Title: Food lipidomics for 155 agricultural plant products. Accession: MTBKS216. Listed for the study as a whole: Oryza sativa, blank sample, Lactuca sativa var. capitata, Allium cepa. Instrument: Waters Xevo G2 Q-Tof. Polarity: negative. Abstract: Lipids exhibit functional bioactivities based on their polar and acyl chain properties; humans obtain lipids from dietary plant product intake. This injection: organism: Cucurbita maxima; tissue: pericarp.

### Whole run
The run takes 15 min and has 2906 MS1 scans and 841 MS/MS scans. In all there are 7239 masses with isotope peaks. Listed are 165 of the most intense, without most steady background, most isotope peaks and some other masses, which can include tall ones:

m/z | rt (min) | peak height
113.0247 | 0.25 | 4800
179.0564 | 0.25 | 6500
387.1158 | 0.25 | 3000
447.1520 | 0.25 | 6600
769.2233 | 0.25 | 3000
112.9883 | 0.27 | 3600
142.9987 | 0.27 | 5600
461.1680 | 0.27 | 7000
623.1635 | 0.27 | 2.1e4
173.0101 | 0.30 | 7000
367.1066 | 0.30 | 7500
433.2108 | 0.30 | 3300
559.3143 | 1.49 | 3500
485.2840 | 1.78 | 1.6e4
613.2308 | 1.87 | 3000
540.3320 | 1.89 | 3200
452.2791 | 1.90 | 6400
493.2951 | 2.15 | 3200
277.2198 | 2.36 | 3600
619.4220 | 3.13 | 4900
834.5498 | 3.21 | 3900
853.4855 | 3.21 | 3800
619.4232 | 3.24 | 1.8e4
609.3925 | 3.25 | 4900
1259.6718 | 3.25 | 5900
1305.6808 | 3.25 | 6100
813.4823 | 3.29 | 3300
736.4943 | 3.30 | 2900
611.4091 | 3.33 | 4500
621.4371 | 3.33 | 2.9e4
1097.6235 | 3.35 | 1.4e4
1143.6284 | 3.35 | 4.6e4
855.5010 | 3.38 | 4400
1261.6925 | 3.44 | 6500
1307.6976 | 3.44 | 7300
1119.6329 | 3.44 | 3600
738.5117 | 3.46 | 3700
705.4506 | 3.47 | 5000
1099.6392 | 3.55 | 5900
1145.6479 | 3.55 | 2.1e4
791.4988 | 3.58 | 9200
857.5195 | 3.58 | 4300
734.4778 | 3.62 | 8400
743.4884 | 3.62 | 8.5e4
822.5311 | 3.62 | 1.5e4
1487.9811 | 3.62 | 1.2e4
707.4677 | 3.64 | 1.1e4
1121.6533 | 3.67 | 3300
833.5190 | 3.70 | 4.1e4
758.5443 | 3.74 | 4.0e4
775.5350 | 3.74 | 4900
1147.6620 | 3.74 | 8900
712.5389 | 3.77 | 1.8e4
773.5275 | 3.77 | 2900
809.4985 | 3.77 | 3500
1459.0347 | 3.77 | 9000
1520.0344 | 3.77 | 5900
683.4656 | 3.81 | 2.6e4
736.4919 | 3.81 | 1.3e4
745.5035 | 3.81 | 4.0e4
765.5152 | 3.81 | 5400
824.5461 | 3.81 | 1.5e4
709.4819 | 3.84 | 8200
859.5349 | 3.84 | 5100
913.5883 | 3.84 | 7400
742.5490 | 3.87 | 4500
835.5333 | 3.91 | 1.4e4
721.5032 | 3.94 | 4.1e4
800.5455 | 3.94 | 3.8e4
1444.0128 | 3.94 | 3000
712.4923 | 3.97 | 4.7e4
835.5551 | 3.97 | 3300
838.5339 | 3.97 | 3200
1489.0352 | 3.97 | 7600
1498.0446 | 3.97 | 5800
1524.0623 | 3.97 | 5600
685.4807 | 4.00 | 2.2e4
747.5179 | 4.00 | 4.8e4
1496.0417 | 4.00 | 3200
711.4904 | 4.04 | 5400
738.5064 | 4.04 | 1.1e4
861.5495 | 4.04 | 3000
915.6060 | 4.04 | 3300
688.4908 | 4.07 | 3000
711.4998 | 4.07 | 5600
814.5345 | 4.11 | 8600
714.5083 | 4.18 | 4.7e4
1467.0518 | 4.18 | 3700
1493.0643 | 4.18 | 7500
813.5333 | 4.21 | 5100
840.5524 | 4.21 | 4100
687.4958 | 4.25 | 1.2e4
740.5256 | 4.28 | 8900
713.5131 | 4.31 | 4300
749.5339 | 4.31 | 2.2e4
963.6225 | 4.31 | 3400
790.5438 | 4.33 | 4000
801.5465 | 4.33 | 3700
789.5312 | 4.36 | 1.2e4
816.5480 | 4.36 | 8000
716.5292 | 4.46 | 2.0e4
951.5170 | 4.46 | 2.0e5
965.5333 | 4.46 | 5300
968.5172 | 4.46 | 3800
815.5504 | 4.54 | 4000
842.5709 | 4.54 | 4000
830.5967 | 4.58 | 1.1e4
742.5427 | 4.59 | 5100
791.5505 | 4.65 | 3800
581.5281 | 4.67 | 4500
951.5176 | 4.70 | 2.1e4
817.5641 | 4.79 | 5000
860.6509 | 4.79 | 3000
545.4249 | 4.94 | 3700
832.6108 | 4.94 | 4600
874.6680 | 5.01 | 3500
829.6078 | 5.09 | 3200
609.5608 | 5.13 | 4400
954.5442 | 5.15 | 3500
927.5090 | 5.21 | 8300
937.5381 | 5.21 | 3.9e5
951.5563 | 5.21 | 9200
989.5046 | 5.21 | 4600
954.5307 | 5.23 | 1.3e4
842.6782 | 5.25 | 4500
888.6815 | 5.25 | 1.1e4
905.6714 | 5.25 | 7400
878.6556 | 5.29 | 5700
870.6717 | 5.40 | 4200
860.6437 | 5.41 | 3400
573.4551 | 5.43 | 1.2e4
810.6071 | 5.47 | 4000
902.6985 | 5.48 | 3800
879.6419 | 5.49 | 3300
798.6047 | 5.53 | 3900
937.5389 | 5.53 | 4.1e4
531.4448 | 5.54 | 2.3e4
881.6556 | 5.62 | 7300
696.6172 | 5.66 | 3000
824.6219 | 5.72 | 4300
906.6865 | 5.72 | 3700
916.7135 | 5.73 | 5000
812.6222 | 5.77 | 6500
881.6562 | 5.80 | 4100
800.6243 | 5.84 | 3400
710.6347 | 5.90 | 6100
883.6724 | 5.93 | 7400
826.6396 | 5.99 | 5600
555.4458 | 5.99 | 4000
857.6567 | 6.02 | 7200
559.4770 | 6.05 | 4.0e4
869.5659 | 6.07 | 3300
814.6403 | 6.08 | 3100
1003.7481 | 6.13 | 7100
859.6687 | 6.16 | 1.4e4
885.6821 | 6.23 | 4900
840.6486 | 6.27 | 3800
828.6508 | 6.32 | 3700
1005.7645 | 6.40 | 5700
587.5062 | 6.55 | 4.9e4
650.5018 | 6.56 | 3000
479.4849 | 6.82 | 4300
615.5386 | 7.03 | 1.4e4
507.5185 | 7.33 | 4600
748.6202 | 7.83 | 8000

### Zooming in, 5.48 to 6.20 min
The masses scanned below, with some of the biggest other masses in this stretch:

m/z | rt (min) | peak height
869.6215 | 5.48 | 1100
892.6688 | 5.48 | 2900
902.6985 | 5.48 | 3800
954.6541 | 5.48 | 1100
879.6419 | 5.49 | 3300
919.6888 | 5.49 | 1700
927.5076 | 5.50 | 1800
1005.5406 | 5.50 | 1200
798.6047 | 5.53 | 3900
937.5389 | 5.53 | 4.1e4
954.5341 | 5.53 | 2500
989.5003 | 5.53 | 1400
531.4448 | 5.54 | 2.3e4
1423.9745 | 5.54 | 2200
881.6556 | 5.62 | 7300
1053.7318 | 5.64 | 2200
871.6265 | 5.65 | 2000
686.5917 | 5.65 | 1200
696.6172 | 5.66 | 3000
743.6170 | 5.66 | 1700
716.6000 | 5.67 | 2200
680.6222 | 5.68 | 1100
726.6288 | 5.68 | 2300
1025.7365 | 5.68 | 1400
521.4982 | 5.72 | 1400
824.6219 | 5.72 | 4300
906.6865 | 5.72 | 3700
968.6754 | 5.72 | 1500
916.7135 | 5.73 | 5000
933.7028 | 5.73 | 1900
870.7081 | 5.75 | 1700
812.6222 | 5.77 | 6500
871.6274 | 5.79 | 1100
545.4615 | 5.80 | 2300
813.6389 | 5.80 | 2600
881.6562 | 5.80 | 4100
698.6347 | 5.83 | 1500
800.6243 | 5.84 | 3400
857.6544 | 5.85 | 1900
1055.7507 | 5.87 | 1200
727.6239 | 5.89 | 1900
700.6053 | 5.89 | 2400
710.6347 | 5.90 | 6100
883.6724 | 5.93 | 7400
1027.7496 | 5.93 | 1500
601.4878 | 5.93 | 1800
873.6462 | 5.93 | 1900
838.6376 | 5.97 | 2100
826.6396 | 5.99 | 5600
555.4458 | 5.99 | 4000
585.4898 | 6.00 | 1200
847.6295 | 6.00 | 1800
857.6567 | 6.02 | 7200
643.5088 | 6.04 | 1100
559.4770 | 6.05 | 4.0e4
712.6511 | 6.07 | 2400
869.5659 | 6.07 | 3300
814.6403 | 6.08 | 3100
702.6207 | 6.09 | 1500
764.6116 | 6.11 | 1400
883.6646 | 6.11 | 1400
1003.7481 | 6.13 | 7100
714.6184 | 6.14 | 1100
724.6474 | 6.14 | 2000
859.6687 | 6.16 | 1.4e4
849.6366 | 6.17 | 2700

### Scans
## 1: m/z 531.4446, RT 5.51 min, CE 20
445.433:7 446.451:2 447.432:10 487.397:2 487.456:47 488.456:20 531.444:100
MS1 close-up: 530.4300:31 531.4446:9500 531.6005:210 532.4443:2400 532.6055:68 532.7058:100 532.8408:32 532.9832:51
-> Best ion formula, uncertain: C34H59O4-. A better scan would help confirm this.

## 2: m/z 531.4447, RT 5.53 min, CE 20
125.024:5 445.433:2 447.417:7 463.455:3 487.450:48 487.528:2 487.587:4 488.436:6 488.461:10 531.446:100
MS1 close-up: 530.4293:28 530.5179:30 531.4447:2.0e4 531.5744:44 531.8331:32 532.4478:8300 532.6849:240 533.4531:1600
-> Candidate ion formulas, none certain: C34H59O4-, score 0.60. If right, neutral C34H60O4, [M-H]-. Assuming C34H59O4-: fragment formulas: 487.450 C33H59O2-, 125.024 C6H5O3-. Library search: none.

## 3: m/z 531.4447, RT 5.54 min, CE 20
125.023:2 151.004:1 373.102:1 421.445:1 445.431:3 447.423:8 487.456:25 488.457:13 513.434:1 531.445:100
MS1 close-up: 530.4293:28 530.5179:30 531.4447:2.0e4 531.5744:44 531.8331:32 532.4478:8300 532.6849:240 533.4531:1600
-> Ion C34H59O4-, likely [M-H]- of C34H60O4; structure open. Class: Organooxygen compounds.
Peak assignments:
m/z 125.023 C6H5O3-
m/z 447.423 C30H55O2- (C4H4O2 lost)
m/z 487.456 C33H59O2- (CO2 lost)
m/z 513.434 C34H57O3- (H2O lost)
m/z 531.445 C34H59O4- (precursor)
Structure candidates for C34H60O4 [M-H]-, most likely first:
CCCCCCCCCCCCCCCCCCCCCCCCCCCC(=O)c1c(O)cc(O)cc1O (in silico), p=0.11
other, p=0.89

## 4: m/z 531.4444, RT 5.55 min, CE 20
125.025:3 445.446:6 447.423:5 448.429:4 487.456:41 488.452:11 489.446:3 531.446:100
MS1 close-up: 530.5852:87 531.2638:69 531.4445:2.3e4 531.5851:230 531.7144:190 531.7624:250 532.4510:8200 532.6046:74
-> Ion C34H59O4-, likely [M-H]- of C34H60O4; structure open. Class: Organooxygen compounds.
Peak assignments:
m/z 125.025 C6H5O3-
m/z 447.423 C30H55O2- (C4H4O2 lost)
m/z 487.456 C33H59O2- (CO2 lost)
m/z 531.446 C34H59O4- (precursor)
Structure candidates for C34H60O4 [M-H]-, most likely first:
CCCCCCCCCCCCCCCCCCCCCCCCCCCC(=O)c1c(O)cc(O)cc1O (in silico), p=0.11
other, p=0.89

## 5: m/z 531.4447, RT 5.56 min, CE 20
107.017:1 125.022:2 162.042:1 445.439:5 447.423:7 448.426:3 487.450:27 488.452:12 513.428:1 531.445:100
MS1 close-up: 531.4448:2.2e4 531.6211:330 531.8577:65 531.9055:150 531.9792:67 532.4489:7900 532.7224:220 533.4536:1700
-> Ion C34H59O4-, likely [M-H]- of C34H60O4; structure open. Class: Organooxygen compounds.
Peak assignments:
m/z 445.439 C31H57O- (C3H2O3 lost)
m/z 447.423 C30H55O2- (C4H4O2 lost)
m/z 487.450 C33H59O2- (CO2 lost)
m/z 531.445 C34H59O4- (precursor)
Structure candidates for C34H60O4 [M-H]-, most likely first:
CCCCCCCCCCCCCCCCCCCCCCCCCCCC(=O)c1c(O)cc(O)cc1O (in silico), p=0.11
other, p=0.89

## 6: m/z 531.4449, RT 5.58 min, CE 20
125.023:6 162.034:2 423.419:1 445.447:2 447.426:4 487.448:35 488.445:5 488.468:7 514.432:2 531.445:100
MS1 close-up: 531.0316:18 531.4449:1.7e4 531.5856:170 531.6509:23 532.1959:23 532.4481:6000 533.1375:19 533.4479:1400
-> Best ion formula, uncertain: C34H59O4-. A better scan would help confirm this.

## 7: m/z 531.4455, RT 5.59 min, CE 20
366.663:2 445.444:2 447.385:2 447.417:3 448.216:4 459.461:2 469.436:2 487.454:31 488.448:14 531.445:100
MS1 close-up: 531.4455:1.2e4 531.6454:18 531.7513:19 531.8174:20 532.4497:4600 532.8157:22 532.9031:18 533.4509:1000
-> Ion C34H59O4-, likely [M-H]- of C34H60O4; structure open. Class: Organooxygen compounds. A better scan would help confirm this.
Peak assignments:
m/z 445.444 C31H57O- (C3H2O3 lost)
m/z 447.385 C29H51O3- (C5H8O lost)
m/z 487.454 C33H59O2- (CO2 lost)
m/z 531.445 C34H59O4- (precursor)

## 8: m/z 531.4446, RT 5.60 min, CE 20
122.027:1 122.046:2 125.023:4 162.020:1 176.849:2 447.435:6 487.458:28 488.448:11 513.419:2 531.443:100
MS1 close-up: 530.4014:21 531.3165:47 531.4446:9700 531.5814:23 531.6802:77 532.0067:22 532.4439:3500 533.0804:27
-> Best ion formula, uncertain: C34H59O4-. A better scan would help confirm this.

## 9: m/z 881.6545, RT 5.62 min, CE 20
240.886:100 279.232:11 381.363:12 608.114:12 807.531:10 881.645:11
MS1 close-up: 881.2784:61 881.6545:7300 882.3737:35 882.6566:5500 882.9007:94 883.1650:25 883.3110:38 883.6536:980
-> Best ion formula, uncertain: C54H89O9-. A better scan would help confirm this. Some main peaks are unassigned, so the spectrum may be mixed.

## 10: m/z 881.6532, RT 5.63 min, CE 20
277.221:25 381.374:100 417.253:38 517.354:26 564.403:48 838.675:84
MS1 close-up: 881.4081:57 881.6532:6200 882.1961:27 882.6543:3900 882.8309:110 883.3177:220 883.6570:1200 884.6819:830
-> Tentatively CCC=CCC=CCC=CCCCCCCCC(=O)OCC1OC(OC2CCC3(C)C(=CCC4C3CCC3(C)C(C(C)CCC(CC)C(C)C)CCC43)C2)C(O)C(O)C1O or a related isomer (C53H88O7, [M+HCOO]-). A better scan would help confirm this.
Peak assignments:
m/z 381.374 C25H49O2-
m/z 517.354 C31H49O6-
m/z 564.403 C33H56O7-•
Structure candidates for C53H88O7 [M+HCOO]-, most likely first:
CCC=CCC=CCC=CCCCCCCCC(=O)OCC1OC(OC2CCC3(C)C(=CCC4C3CCC3(C)C(C(C)CCC(CC)C(C)C)CCC43)C2)C(O)C(O)C1O, p=0.22
other, p=0.78

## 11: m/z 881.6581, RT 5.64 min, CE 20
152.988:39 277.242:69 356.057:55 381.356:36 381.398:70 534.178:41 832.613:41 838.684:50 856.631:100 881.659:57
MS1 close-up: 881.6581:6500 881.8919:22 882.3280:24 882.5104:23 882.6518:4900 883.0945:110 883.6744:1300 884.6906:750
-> Best ion formula, uncertain: C54H89O9-. A better scan would help confirm this. Some main peaks are unassigned, so the spectrum may be mixed.

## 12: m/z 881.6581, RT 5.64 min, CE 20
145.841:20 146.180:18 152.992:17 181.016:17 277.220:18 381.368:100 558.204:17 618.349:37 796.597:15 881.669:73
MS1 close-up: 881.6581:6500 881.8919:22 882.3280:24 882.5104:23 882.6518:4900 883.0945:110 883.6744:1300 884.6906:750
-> Best ion formula, uncertain: C54H89O9-. A better scan would help confirm this. Some main peaks are unassigned, so the spectrum may be mixed.

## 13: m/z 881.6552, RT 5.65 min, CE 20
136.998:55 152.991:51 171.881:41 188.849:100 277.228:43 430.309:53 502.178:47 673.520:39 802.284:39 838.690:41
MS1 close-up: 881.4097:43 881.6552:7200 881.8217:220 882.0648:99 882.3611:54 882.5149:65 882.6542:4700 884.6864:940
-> Best ion formula, uncertain: C54H89O9-. A better scan would help confirm this.

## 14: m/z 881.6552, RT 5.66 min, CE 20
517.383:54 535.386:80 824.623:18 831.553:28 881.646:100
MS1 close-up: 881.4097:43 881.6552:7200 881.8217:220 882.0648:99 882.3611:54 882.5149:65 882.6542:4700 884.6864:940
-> Tentatively CCC=CCC=CCC=CCCCCCCCC(=O)OCC1OC(OC2CCC3(C)C(=CCC4C3CCC3(C)C(C(C)CCC(CC)C(C)C)CCC43)C2)C(O)C(O)C1O or a related isomer (C53H88O7, [M+HCOO]-). A better scan would help confirm this.
Peak assignments:
m/z 535.386 C28H55O9-
m/z 824.623 C51H84O8-•
m/z 881.646 C54H89O9- (precursor)
Structure candidates for C53H88O7 [M+HCOO]-, most likely first:
CCC=CCC=CCC=CCCCCCCCC(=O)OCC1OC(OC2CCC3(C)C(=CCC4C3CCC3(C)C(C(C)CCC(CC)C(C)C)CCC43)C2)C(O)C(O)C1O, p=0.22
other, p=0.78

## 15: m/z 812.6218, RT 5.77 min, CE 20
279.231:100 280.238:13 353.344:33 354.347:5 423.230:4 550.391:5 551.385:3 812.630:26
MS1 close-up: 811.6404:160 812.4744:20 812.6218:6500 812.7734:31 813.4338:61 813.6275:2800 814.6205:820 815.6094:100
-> C46H88NO8P, seen as [M-H]-: PE 18:2_23:0. Double-bond positions are not determined. Class: phosphatidylethanolamine.
Peak assignments:
m/z 353.344 C23H45O2-
m/z 550.391 C28H57NO7P-

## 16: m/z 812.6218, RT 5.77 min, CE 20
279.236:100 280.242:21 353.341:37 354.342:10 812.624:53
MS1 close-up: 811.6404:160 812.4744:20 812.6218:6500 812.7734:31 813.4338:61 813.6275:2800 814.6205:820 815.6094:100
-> The ion is C46H87NO8P-.

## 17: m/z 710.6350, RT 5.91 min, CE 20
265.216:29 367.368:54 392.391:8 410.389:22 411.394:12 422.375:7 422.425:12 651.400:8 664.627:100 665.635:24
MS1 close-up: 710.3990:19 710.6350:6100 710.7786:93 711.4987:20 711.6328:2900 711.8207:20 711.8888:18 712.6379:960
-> Best ion formula, uncertain: C43H84NO6-. Class: Sphingolipids.
Peak assignments:
m/z 265.216 C17H29O2-
m/z 392.391 C26H50NO-
m/z 664.627 C42H82NO4- (CH2O2 lost)

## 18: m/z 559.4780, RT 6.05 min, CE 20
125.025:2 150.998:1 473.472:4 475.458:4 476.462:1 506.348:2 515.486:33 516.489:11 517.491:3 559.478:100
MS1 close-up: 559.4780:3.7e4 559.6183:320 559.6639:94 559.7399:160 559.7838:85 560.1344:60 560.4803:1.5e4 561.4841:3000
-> Ion C36H63O4-, likely [M-H]- of C36H64O4; structure open. Class: Organooxygen compounds.
Peak assignments:
m/z 125.025 C6H5O3-
m/z 473.472 C33H61O- (C3H2O3 lost)
m/z 515.486 C35H63O2- (CO2 lost)
m/z 559.478 C36H63O4- (precursor)

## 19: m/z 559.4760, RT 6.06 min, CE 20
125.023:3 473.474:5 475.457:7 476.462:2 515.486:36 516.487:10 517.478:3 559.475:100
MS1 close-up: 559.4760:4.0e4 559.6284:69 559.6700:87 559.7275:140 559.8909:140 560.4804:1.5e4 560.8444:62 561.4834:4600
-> Ion C36H63O4-, likely [M-H]- of C36H64O4; structure open. Class: Organooxygen compounds.
Peak assignments:
m/z 473.474 C33H61O- (C3H2O3 lost)
m/z 515.486 C35H63O2- (CO2 lost)
m/z 559.475 C36H63O4- (precursor)

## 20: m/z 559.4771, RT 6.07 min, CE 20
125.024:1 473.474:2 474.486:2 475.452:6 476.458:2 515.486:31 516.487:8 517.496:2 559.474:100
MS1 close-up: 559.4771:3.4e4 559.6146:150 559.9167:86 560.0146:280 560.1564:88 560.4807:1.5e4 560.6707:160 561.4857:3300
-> Ion C36H63O4-, likely [M-H]- of C36H64O4; structure open. Class: Organooxygen compounds.
Peak assignments:
m/z 473.474 C33H61O- (C3H2O3 lost)
m/z 475.452 C32H59O2- (C4H4O2 lost)
m/z 515.486 C35H63O2- (CO2 lost)
m/z 559.474 C36H63O4- (precursor)

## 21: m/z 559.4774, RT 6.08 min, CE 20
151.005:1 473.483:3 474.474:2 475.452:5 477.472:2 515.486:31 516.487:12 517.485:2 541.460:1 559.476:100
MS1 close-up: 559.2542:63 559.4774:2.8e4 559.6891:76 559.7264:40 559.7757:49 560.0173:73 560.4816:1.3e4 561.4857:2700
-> Ion C36H63O4-, likely [M-H]- of C36H64O4; structure open. Class: Organooxygen compounds.
Peak assignments:
m/z 475.452 C32H59O2- (C4H4O2 lost)
m/z 515.486 C35H63O2- (CO2 lost)
m/z 559.476 C36H63O4- (precursor)

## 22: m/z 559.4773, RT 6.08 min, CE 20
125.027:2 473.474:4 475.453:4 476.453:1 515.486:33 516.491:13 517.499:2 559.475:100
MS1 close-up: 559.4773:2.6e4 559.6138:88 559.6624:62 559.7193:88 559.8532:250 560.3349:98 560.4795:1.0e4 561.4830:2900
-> Ion C36H63O4-, likely [M-H]- of C36H64O4; structure open. Class: Organooxygen compounds.
Peak assignments:
m/z 473.474 C33H61O- (C3H2O3 lost)
m/z 475.453 C32H59O2- (C4H4O2 lost)
m/z 515.486 C35H63O2- (CO2 lost)
m/z 559.475 C36H63O4- (precursor)

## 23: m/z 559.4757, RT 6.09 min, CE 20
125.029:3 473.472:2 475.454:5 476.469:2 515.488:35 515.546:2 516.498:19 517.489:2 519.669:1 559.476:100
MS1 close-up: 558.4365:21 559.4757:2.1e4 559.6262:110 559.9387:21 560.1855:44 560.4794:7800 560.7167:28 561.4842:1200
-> Best ion formula, uncertain: C36H63O4-. A better scan would help confirm this.

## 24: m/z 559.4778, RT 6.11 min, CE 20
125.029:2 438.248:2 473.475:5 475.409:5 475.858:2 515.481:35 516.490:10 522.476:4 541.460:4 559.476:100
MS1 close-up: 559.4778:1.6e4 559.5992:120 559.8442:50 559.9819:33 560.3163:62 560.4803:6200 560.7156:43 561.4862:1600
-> Best ion formula, uncertain: C36H63O4-. A better scan would help confirm this.
Peak assignments:
m/z 473.475 C33H61O- (C3H2O3 lost)
m/z 515.481 C35H63O2- (CO2 lost)
m/z 541.460 C36H61O3- (H2O lost)
m/z 559.476 C36H63O4- (precursor)

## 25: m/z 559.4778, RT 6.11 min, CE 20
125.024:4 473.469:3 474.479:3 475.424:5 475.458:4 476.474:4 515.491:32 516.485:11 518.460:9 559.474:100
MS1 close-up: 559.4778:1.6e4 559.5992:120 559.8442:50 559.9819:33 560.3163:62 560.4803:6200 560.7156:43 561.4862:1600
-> The ion is C36H63O4-. A better scan would help confirm this.

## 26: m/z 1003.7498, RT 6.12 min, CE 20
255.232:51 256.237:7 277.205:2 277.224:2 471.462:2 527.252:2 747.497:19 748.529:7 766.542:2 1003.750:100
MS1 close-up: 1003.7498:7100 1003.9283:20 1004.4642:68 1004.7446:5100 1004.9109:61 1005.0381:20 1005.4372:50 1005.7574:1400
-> Ion C59H103O12-, likely [M-H]- of C59H104O12; structure open. A better scan would help confirm this.
Peak assignments:
m/z 255.232 C16H31O2-
m/z 1003.750 C59H103O12- (precursor)
Structure candidates for C59H104O12 [M-H]-, most likely first:
CCC=CCC=CCC=CCCCCCCCC(=O)OCC(COC1OC(C(=O)O)C(O)C(O)C1OC(=O)CCCCCCCCCCCCCCC)OC(=O)CCCCCCCCCCCCCCC, p=0.29
CCC=CCC=CCC=CCCCCCCCC(=O)OC1C(OCC(COC(=O)CCCCCCCCCCCCCCC)OC(=O)CCCCCCCCCCCCCCC)OC(C(=O)O)C(O)C1O, p=0.16
other, p=0.55

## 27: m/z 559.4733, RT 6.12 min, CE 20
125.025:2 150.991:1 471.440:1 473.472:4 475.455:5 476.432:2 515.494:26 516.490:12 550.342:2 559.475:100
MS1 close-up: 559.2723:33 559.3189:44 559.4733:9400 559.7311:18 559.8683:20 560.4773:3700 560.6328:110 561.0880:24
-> The ion is C36H63O4-. A better scan would help confirm this.

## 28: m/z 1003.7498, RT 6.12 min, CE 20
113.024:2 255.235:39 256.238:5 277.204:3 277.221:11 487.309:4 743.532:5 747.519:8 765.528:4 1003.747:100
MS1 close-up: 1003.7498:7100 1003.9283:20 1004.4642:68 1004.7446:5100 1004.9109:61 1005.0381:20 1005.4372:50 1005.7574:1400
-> Ion C59H103O12-, likely [M-H]- of C59H104O12; structure open. A better scan would help confirm this.
Peak assignments:
m/z 113.024 C5H5O3-
m/z 255.235 C16H31O2-
m/z 277.204 C14H29O5-
m/z 487.309 C29H43O6-
m/z 743.532 C41H75O11-
m/z 1003.747 C59H103O12- (precursor)
Structure candidates for C59H104O12 [M-H]-, most likely first:
CCC=CCC=CCC=CCCCCCCCC(=O)OCC(COC1OC(C(=O)O)C(O)C(O)C1OC(=O)CCCCCCCCCCCCCCC)OC(=O)CCCCCCCCCCCCCCC, p=0.29
CCC=CCC=CCC=CCCCCCCCC(=O)OC1C(OCC(COC(=O)CCCCCCCCCCCCCCC)OC(=O)CCCCCCCCCCCCCCC)OC(C(=O)O)C(O)C1O, p=0.16
other, p=0.55

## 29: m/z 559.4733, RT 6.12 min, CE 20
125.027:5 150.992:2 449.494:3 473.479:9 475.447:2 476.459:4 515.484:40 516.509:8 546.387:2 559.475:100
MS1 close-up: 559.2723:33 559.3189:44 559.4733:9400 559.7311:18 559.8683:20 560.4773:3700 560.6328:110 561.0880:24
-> Best ion formula, uncertain: C36H63O4-.
Peak assignments:
m/z 515.484 C35H63O2- (CO2 lost)
m/z 559.475 C36H63O4- (precursor)

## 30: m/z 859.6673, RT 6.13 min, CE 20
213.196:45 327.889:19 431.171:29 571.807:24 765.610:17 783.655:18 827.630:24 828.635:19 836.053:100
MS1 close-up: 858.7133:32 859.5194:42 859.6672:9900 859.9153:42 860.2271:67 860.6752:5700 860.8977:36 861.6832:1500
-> Best ion formula, uncertain: C52H91O9-. A better scan would help confirm this. Some main peaks are unassigned, so the spectrum may be mixed.

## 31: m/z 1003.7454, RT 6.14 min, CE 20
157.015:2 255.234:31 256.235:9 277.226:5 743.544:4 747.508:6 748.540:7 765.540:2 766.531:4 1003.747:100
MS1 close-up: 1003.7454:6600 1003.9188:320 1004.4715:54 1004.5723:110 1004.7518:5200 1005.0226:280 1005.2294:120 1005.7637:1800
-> Ion C59H103O12-, likely [M-H]- of C59H104O12; structure open. A better scan would help confirm this.
Peak assignments:
m/z 157.015 C6H5O5-
m/z 255.234 C16H31O2-
m/z 743.544 C45H75O8-
m/z 747.508 C43H71O10-
m/z 1003.747 C59H103O12- (precursor)
Structure candidates for C59H104O12 [M-H]-, most likely first:
CCC=CCC=CCC=CCCCCCCCC(=O)OCC(COC1OC(C(=O)O)C(O)C(O)C1OC(=O)CCCCCCCCCCCCCCC)OC(=O)CCCCCCCCCCCCCCC, p=0.29
CCC=CCC=CCC=CCCCCCCCC(=O)OC1C(OCC(COC(=O)CCCCCCCCCCCCCCC)OC(=O)CCCCCCCCCCCCCCC)OC(C(=O)O)C(O)C1O, p=0.16
other, p=0.55

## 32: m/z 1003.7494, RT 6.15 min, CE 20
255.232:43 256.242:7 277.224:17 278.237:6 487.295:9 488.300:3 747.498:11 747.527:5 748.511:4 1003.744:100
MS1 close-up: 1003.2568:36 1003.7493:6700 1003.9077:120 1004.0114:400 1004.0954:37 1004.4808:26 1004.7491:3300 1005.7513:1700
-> Ion C59H103O12-, likely [M-H]- of C59H104O12; structure open.
Peak assignments:
m/z 255.232 C16H31O2-
m/z 747.527 C40H75O12-
m/z 1003.744 C59H103O12- (precursor)

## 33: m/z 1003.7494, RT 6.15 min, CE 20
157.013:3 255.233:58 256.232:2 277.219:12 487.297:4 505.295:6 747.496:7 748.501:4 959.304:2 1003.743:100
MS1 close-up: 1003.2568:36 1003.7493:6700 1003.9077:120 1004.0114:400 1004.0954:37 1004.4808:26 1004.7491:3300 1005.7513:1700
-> Ion C59H103O12-, likely [M-H]- of C59H104O12; structure open.
Peak assignments:
m/z 157.013 C6H5O5-
m/z 255.233 C16H31O2-
m/z 277.219 C18H29O2-
m/z 505.295 C32H41O5-
m/z 1003.743 C59H103O12- (precursor)

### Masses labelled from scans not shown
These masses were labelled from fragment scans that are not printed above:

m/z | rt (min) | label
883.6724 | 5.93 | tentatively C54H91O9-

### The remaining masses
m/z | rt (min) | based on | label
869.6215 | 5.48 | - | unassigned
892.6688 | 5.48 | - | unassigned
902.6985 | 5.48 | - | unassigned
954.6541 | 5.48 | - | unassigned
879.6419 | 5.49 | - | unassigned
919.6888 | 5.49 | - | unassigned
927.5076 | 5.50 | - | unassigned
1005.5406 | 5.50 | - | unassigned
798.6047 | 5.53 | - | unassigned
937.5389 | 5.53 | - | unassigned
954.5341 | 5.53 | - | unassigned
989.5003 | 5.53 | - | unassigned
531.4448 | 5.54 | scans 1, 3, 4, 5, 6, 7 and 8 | probably C34H60O4 [M-H]-
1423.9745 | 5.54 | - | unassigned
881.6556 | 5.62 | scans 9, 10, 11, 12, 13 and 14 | tentatively CCC=CCC=CCC=CCCCCCCCC(=O)OCC1OC(OC2CCC3(C)C(=CCC4C3CCC3(C)C(C(C)CCC(CC)C(C)C)CCC43)C2)C(O)C(O)C1O or an isomer, C53H88O7 [M+HCOO]-
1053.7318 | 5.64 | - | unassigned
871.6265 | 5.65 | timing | probably [M+Cl]- of the molecule that gives 881.6556 (C53H88O7)
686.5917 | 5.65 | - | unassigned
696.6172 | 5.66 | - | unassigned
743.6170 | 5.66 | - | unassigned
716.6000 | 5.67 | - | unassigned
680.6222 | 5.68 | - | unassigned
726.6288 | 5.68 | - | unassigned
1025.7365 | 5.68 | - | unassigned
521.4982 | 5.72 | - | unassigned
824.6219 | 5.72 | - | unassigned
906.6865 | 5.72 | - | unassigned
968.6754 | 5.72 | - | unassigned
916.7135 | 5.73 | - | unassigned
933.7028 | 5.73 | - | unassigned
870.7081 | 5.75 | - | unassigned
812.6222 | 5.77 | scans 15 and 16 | putatively PE 18:2_23:0, C46H88NO8P [M-H]-
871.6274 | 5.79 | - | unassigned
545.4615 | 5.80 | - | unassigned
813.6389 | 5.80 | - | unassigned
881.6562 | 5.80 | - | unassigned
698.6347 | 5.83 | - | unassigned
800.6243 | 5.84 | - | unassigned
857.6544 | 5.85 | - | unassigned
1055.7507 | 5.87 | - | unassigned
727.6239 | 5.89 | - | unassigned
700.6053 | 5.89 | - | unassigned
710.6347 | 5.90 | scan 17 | tentatively C43H84NO6-
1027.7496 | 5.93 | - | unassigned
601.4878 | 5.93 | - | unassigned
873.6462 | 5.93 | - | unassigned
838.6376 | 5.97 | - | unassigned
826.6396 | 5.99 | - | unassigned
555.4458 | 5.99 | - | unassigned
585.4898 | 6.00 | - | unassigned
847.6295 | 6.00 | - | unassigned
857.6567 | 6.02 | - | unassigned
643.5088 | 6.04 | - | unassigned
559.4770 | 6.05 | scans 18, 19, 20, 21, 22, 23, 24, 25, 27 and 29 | probably C36H64O4 [M-H]-
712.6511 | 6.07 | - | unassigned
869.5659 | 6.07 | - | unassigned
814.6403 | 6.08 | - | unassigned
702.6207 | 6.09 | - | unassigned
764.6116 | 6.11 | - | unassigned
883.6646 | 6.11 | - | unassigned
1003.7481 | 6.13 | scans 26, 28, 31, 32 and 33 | probably C59H104O12 [M-H]-
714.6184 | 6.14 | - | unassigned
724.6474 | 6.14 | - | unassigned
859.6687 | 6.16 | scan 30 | tentatively C52H91O9- (the spectrum may be mixed)
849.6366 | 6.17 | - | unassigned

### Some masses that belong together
- At 5.62 min, 2 masses probably come from one molecule, tentatively CCC=CCC=CCC=CCCCCCCCC(=O)OCC1OC(OC2CCC3(C)C(=CCC4C3CCC3(C)C(C(C)CCC(CC)C(C)C)CCC43)C2)C(O)C(O)C1O or an isomer (C53H88O7): 881.6556 [M+HCOO]- and 871.6265 [M+Cl]-.